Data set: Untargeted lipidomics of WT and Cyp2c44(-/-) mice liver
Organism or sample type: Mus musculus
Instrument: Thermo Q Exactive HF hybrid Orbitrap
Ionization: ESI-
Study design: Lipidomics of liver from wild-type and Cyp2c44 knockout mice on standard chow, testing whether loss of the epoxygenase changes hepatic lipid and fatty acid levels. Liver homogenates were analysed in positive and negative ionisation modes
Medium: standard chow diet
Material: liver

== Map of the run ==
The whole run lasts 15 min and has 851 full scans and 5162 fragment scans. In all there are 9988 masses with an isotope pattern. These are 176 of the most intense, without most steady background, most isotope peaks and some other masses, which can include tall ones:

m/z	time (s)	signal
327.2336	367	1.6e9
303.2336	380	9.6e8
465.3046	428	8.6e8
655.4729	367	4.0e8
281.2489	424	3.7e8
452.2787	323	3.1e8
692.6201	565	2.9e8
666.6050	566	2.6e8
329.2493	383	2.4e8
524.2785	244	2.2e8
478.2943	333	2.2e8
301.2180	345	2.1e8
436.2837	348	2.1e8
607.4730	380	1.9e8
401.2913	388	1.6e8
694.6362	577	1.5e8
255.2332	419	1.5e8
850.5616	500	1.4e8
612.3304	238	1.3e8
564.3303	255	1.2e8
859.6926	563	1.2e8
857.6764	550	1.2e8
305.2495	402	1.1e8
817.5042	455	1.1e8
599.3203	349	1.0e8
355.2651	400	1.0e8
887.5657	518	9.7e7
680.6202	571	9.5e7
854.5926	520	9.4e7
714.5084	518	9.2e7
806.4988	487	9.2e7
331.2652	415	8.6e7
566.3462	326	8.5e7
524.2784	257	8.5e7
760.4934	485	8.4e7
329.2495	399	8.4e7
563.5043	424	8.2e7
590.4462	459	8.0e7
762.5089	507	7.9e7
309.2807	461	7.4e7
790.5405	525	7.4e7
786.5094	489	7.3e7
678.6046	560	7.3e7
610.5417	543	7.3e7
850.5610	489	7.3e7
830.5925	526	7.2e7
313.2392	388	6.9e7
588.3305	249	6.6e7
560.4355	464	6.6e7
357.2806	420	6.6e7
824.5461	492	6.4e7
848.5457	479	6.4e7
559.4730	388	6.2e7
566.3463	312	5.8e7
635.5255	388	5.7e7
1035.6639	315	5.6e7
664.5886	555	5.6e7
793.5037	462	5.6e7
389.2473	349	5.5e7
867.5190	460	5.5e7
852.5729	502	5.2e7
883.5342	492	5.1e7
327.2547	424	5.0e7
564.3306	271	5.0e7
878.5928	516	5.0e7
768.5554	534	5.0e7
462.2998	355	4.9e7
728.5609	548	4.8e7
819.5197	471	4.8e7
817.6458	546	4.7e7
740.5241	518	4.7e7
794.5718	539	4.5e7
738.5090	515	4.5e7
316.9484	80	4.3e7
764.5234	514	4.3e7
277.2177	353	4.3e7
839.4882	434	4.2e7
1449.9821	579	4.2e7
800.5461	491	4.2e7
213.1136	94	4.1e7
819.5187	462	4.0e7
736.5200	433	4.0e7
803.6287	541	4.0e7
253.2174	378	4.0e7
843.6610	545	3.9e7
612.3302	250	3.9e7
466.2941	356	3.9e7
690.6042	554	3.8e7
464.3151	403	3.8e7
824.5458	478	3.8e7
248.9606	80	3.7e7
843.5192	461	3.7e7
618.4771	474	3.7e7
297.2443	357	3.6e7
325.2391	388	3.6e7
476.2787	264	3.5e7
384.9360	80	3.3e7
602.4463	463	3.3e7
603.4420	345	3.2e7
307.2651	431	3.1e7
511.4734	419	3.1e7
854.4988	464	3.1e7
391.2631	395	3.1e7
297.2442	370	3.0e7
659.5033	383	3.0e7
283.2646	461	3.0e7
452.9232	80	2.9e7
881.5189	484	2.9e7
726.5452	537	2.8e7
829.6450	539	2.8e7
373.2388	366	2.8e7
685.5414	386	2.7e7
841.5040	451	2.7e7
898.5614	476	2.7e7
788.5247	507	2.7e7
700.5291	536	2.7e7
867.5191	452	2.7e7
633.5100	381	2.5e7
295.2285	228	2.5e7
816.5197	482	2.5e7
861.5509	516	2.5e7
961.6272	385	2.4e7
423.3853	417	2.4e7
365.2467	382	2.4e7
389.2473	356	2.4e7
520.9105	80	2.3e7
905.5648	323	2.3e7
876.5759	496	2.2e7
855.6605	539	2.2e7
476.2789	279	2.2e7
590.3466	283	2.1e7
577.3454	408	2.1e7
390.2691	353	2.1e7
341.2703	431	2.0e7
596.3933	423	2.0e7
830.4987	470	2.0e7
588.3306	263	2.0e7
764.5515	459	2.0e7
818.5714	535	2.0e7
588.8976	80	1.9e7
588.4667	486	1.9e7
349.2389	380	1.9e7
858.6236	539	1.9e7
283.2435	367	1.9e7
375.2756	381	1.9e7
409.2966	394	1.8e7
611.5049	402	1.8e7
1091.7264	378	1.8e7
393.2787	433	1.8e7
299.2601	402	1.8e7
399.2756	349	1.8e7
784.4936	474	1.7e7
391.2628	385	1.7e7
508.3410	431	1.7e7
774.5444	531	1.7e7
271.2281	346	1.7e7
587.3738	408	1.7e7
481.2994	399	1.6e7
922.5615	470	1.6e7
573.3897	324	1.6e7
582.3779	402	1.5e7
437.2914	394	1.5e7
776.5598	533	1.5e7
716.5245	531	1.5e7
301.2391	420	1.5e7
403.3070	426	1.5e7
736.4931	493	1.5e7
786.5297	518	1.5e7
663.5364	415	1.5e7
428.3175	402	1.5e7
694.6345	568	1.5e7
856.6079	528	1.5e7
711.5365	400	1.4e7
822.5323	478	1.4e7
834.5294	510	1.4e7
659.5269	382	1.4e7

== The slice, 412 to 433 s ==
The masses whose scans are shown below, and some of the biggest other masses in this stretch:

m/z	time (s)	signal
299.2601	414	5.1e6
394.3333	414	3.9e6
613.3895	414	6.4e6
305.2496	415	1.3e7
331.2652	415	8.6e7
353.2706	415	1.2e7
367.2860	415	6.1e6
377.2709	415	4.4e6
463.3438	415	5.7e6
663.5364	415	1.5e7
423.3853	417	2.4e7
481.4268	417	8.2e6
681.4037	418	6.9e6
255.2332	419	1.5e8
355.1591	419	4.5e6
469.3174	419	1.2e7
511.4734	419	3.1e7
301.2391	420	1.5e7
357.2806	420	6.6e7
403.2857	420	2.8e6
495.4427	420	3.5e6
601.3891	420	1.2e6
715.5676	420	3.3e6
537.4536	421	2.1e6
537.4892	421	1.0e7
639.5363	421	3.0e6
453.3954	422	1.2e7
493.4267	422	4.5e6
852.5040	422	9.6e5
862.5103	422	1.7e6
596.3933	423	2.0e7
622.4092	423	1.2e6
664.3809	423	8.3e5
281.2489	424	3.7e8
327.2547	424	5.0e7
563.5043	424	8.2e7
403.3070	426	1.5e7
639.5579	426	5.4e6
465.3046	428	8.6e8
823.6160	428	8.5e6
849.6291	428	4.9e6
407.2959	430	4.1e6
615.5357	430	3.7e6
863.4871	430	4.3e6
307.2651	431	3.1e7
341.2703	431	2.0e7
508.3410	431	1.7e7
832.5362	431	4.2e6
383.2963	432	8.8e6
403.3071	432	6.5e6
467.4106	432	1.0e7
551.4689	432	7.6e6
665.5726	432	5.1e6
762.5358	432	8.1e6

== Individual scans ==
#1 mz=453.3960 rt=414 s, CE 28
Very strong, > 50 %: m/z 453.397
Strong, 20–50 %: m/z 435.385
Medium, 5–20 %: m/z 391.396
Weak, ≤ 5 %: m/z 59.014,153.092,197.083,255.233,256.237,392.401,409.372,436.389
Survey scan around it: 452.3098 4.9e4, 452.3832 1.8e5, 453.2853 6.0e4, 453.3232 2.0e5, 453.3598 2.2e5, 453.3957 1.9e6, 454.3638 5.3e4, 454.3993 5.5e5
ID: C28H53O4-; most likely C28H54O4 as [M-H]-. No structure assigned.
Assigned peaks: 59.014 C2H3O2- | 153.092 C9H13O2- | 255.233 C16H31O2- | 391.396 C27H51O- | 435.385 C28H51O3- | 453.397 C28H53O4- (precursor)

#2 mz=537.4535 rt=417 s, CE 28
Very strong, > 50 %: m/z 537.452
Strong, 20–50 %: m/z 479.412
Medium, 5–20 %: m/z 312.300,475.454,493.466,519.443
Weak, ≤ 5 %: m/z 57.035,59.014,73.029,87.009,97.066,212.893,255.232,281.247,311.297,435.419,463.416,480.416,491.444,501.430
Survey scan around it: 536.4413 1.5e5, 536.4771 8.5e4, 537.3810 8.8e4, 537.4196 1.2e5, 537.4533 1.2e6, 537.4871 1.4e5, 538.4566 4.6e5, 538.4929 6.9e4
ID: The ion is C33H61O5-.
Assigned peaks: 57.035 C3H5O- | 59.014 C2H3O2- | 73.029 C3H5O2- | 87.009 C3H3O3- | 97.066 C6H9O- | 255.232 C16H31O2- | 311.297 C20H39O2- | 463.416 C30H55O3- | 475.454 C32H59O2- | 479.412 C30H55O4- | 501.430 C33H57O3- | 519.443 C33H59O4- | 537.452 C33H61O5- (precursor)

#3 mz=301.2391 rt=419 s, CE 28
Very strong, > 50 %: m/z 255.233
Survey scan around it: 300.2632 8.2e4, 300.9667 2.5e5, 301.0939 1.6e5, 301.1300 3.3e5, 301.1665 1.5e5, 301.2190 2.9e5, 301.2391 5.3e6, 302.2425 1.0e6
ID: The ion is C17H33O4-.
Assigned peaks: 255.233 C16H31O2-

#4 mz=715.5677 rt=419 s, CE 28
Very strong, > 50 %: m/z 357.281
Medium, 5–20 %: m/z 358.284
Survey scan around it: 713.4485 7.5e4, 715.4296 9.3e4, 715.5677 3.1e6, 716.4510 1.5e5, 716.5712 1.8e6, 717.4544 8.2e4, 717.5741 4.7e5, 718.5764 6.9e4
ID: The ion is C48H75O4-. Another ion of the same compound would help confirm this.
Assigned peaks: 357.281 C24H37O2-

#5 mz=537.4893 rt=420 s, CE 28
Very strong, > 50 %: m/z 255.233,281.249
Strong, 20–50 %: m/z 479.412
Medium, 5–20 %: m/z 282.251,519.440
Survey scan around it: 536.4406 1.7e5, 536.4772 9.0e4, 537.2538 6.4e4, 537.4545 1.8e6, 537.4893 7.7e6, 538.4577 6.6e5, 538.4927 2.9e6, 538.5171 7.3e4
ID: The ion is C34H65O4-.
Assigned peaks: 255.233 C16H31O2- | 281.249 C18H33O2- | 479.412 C30H55O4-

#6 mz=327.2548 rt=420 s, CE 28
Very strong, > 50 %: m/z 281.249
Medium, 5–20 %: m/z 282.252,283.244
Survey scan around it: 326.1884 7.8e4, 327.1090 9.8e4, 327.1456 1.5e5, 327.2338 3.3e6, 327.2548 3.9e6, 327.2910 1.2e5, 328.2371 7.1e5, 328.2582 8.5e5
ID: The ion is C19H35O4-. Class: Fatty Acyls.
Assigned peaks: 281.249 C18H33O2-

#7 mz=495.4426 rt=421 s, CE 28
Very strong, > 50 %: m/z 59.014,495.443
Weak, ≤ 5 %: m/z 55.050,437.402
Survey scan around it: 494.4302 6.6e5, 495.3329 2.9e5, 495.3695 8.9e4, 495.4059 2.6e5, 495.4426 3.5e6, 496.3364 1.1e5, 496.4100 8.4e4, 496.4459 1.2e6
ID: C31H59O4-; most likely C31H60O4 as [M-H]-. No structure assigned.
Possible structures for C31H60O4 [M-H]- (probability): 2-(hydroxymethyl)-1,4-dioxacyclodotriacontan-5-one, O=C1CCCCCCCCCCCCCCCCCCCCCCCCCCCOC(CO)CO1 0.04 | hentriacontanedioic acid, O=C(O)CCCCCCCCCCCCCCCCCCCCCCCCCCCCCC(=O)O 0.03 | other 0.93
Assigned peaks: 59.014 C2H3O2- | 437.402 C28H53O3- | 495.443 C31H59O4- (precursor)

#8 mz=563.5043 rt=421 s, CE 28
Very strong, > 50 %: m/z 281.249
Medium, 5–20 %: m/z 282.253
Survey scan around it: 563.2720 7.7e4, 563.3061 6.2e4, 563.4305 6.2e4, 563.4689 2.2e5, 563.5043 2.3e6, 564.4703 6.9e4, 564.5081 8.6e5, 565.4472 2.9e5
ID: The ion is C36H67O4-.
Assigned peaks: 281.249 C18H33O2-

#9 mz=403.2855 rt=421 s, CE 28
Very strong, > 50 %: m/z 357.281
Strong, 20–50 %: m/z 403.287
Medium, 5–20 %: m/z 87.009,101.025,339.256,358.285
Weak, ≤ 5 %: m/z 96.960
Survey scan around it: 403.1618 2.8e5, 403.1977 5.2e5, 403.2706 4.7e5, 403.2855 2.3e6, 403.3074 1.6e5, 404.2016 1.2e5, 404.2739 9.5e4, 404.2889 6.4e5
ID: The ion is C25H39O4-.
Assigned peaks: 87.009 C3H3O3- | 101.025 C4H5O3- | 357.281 C24H37O2- | 403.287 C25H39O4- (precursor)

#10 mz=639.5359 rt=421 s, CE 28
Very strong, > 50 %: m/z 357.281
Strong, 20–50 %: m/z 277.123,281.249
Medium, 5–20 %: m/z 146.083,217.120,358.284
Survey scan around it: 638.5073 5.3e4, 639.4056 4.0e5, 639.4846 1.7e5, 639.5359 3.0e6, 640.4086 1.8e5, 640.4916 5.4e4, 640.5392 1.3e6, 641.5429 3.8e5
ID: The ion is C42H71O4-. Class: Fatty Acyls.
Assigned peaks: 281.249 C18H33O2- | 357.281 C24H37O2-

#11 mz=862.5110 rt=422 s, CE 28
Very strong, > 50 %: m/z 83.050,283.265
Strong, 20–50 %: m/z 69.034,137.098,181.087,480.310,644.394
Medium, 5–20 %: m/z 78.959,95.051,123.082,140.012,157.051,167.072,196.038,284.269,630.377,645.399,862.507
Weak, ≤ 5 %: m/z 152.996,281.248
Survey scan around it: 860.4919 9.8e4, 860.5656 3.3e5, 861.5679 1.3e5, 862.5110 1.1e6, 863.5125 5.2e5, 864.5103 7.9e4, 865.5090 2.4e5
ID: Tentative composition C43H77NO14P-. Another ion of the same compound would help confirm this.
Assigned peaks: 69.034 C4H5O- | 78.959 O3P- | 83.050 C5H7O- | 95.051 C6H7O- | 123.082 C8H11O- | 137.098 C9H13O- | 140.012 C2H7NO4P- | 152.996 C3H6O5P- | 157.051 C7H9O4- | 167.072 C9H11O3- | 181.087 C10H13O3- | 196.038 C5H11NO5P- | 281.248 C18H33O2- | 283.265 C18H35O2- | 480.310 C23H47NO7P- | 630.377 C32H57NO9P- | 644.394 C33H59NO9P- | 862.507 C43H77NO14P- (precursor)

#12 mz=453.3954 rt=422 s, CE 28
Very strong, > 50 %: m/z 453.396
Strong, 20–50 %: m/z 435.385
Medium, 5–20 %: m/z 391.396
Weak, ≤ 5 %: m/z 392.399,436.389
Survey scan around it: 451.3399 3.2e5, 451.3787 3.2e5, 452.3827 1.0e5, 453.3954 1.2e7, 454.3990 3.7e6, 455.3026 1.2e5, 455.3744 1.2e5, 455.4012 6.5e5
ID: C28H53O4-; most likely C28H54O4 as [M-H]-. No structure assigned.
Assigned peaks: 391.396 C27H51O- | 435.385 C28H51O3- | 453.396 C28H53O4- (precursor)

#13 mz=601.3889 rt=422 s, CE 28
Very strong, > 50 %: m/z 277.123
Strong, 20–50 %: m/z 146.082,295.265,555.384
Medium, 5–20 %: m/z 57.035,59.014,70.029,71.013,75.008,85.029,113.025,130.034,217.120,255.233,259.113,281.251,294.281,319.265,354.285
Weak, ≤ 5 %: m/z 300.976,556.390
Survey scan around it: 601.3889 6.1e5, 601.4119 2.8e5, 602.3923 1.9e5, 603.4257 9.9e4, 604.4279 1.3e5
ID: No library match. No confident formula. Losses from the precursor: CH2O2 to 555.384. By mass alone: 146.082 C6H12NO3-, 113.025 C5H5O3-, 85.029 C4H5O2-, 75.008 C2H3O3-, 59.014 C2H3O2-, 57.035 C3H5O-.

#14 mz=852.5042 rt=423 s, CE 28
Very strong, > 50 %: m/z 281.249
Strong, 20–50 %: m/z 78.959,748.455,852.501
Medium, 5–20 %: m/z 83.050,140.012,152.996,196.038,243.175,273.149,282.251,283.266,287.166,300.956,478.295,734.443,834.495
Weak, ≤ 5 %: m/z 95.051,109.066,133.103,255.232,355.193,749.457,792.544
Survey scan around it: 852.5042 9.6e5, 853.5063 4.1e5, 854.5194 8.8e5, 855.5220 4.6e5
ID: The ion is C45H75NO12P-.
Assigned peaks: 78.959 O3P- | 83.050 C5H7O- | 95.051 C6H7O- | 109.066 C7H9O- | 133.103 C10H13- | 140.012 C2H7NO4P- | 152.996 C3H6O5P- | 196.038 C5H11NO5P- | 243.175 C17H23O- | 255.232 C16H31O2- | 273.149 C17H21O3- | 281.249 C18H33O2- | 283.266 C18H35O2- | 287.166 C18H23O3- | 355.193 C22H27O4- | 478.295 C23H45NO7P- | 734.443 C40H65NO9P- | 748.455 C41H67NO9P- | 834.495 C45H73NO11P- | 852.501 C45H75NO12P- (precursor)

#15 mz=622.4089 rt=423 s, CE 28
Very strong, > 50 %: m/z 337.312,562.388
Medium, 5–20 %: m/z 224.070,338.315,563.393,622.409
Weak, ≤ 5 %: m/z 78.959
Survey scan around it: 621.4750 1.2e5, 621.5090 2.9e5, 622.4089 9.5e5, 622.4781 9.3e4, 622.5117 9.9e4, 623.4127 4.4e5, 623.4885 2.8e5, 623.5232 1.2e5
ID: [M+HCOO]- of LPC 22:1, C30H60NO7P (rule-based lipid annotation).
Assigned peaks: 78.959 O3P- | 224.070 C7H15NO5P- | 337.312 C22H41O2- | 562.388 C29H57NO7P- | 622.409 C31H61NO9P- (precursor)

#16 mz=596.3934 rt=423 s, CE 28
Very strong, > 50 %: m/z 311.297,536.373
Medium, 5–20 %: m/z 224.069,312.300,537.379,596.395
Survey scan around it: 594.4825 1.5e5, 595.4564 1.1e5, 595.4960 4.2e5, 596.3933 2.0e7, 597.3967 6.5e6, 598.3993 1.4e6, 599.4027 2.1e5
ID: Lipid: LPC 20:0 (C28H58NO7P, [M+HCOO]-).
Assigned peaks: 224.069 C7H15NO5P- | 311.297 C20H39O2- | 536.373 C27H55NO7P- | 596.395 C29H59NO9P- (precursor)

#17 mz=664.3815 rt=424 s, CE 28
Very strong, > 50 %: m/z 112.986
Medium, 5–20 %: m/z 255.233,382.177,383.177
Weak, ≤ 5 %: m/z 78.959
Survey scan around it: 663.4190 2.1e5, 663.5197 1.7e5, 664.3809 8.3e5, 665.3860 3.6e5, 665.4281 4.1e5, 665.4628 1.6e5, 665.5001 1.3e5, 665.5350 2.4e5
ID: Comes out with scan 16, and the two masses fit one molecule, C28H58NO7P, as [M+HCOO]- there and [M+HCOO+HCOONa]- here. So this ion is probably C30H60NNaO11P-.
Assigned peaks: 78.959 O3P- | 112.986 C2H2NaO4- | 255.233 C16H31O2-

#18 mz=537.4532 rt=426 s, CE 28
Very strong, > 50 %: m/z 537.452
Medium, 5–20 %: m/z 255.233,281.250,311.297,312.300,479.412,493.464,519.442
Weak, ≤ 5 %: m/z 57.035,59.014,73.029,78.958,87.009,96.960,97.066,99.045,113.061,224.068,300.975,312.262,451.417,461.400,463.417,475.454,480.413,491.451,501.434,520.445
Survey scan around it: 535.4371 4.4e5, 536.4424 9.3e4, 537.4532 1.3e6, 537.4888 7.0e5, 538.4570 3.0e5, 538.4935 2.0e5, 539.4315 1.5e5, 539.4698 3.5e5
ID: The ion is C33H61O5-.
Assigned peaks: 57.035 C3H5O- | 59.014 C2H3O2- | 87.009 C3H3O3- | 97.066 C6H9O- | 99.045 C5H7O2- | 113.061 C6H9O2- | 255.233 C16H31O2- | 281.250 C18H33O2- | 311.297 C20H39O2- | 451.417 C29H55O3- | 461.400 C30H53O3- | 463.417 C30H55O3- | 475.454 C32H59O2- | 479.412 C30H55O4- | 493.464 C32H61O3- | 519.442 C33H59O4- | 537.452 C33H61O5- (precursor)

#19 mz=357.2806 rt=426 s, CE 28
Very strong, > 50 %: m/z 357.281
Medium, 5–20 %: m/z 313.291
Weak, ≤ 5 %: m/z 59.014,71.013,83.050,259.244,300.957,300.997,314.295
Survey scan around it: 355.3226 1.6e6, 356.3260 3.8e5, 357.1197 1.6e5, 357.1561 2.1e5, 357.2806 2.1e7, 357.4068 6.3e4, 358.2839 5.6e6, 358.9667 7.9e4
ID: The ion is C24H37O2-.
Assigned peaks: 59.014 C2H3O2- | 71.013 C3H3O2- | 83.050 C5H7O- | 259.244 C19H31- | 313.291 C23H37- | 357.281 C24H37O2- (precursor)

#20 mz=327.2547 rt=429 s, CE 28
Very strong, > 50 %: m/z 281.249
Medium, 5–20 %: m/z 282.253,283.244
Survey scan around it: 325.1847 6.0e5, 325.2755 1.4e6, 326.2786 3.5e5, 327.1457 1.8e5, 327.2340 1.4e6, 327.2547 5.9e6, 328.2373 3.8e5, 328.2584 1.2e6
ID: The ion is C19H35O4-.
Assigned peaks: 281.249 C18H33O2-

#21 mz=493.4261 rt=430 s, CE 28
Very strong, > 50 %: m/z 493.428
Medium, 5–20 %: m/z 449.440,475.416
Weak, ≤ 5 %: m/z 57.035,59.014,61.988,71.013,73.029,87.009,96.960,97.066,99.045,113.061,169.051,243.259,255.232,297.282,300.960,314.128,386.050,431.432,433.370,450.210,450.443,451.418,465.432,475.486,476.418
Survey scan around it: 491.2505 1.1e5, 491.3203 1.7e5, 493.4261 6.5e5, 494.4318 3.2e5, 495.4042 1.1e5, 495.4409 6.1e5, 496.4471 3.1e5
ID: Tentative composition C31H57O4-. Another ion of the same compound would help confirm this.
Assigned peaks: 57.035 C3H5O- | 59.014 C2H3O2- | 71.013 C3H3O2- | 73.029 C3H5O2- | 87.009 C3H3O3- | 97.066 C6H9O- | 99.045 C5H7O2- | 113.061 C6H9O2- | 169.051 C8H9O4- | 297.282 C19H37O2- | 433.370 C28H49O3- | 465.432 C30H57O3- | 475.416 C31H55O3- | 493.428 C31H57O4- (precursor)

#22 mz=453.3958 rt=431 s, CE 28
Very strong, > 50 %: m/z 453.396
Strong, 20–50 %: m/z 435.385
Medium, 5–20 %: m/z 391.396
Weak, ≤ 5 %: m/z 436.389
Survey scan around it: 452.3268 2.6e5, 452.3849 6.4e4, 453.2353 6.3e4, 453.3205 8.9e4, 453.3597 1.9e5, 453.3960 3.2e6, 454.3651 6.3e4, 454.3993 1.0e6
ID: C28H53O4-; most likely C28H54O4 as [M-H]-. No structure assigned.
Assigned peaks: 391.396 C27H51O- | 435.385 C28H51O3- | 453.396 C28H53O4- (precursor)

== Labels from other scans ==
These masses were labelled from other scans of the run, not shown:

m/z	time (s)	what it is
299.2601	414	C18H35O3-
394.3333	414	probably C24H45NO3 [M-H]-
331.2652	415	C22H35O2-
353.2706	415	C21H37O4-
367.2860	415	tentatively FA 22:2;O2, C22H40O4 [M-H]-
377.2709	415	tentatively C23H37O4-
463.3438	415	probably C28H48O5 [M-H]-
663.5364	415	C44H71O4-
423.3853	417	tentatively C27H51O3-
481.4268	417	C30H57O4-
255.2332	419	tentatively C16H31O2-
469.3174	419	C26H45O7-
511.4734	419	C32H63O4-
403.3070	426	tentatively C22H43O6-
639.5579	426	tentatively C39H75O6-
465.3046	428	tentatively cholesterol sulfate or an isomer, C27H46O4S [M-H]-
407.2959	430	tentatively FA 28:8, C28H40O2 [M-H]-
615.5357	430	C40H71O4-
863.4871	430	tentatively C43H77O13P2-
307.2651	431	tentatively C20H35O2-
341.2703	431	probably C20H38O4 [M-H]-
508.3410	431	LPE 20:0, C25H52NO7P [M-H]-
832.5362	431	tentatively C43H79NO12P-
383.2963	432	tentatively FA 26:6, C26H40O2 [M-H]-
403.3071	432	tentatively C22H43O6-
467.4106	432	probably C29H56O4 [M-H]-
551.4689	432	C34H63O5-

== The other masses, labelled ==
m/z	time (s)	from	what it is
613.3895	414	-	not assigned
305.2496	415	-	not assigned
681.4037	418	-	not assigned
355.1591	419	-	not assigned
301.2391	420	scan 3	C17H33O4-
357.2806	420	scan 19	C24H37O2-
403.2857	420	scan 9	C25H39O4-
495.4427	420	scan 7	probably C31H60O4 [M-H]-
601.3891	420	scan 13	not assigned
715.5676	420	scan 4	probably C48H75O4-
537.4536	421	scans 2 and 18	C33H61O5-
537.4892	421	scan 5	C34H65O4-
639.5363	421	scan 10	C42H71O4-
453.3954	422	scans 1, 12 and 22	probably C28H54O4 [M-H]-
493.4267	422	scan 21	tentatively C31H57O4-
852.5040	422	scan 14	C45H75NO12P-
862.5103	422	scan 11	tentatively C43H77NO14P-
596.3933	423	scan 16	LPC 20:0, C28H58NO7P [M+HCOO]-
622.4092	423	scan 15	LPC 22:1, C30H60NO7P [M+HCOO]-
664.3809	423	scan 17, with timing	probably [M+HCOO+HCOONa]- of the molecule that gives 596.3933 (LPC 20:0)
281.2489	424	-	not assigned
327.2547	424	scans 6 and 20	C19H35O4-
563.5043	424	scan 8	C36H67O4-
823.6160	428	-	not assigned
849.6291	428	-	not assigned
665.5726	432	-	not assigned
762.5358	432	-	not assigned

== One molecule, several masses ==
- At 423 s, 2 masses probably come from one molecule, LPC 20:0 (C28H58NO7P): 596.3933 [M+HCOO]- and 664.3809 [M+HCOO+HCOONa]-.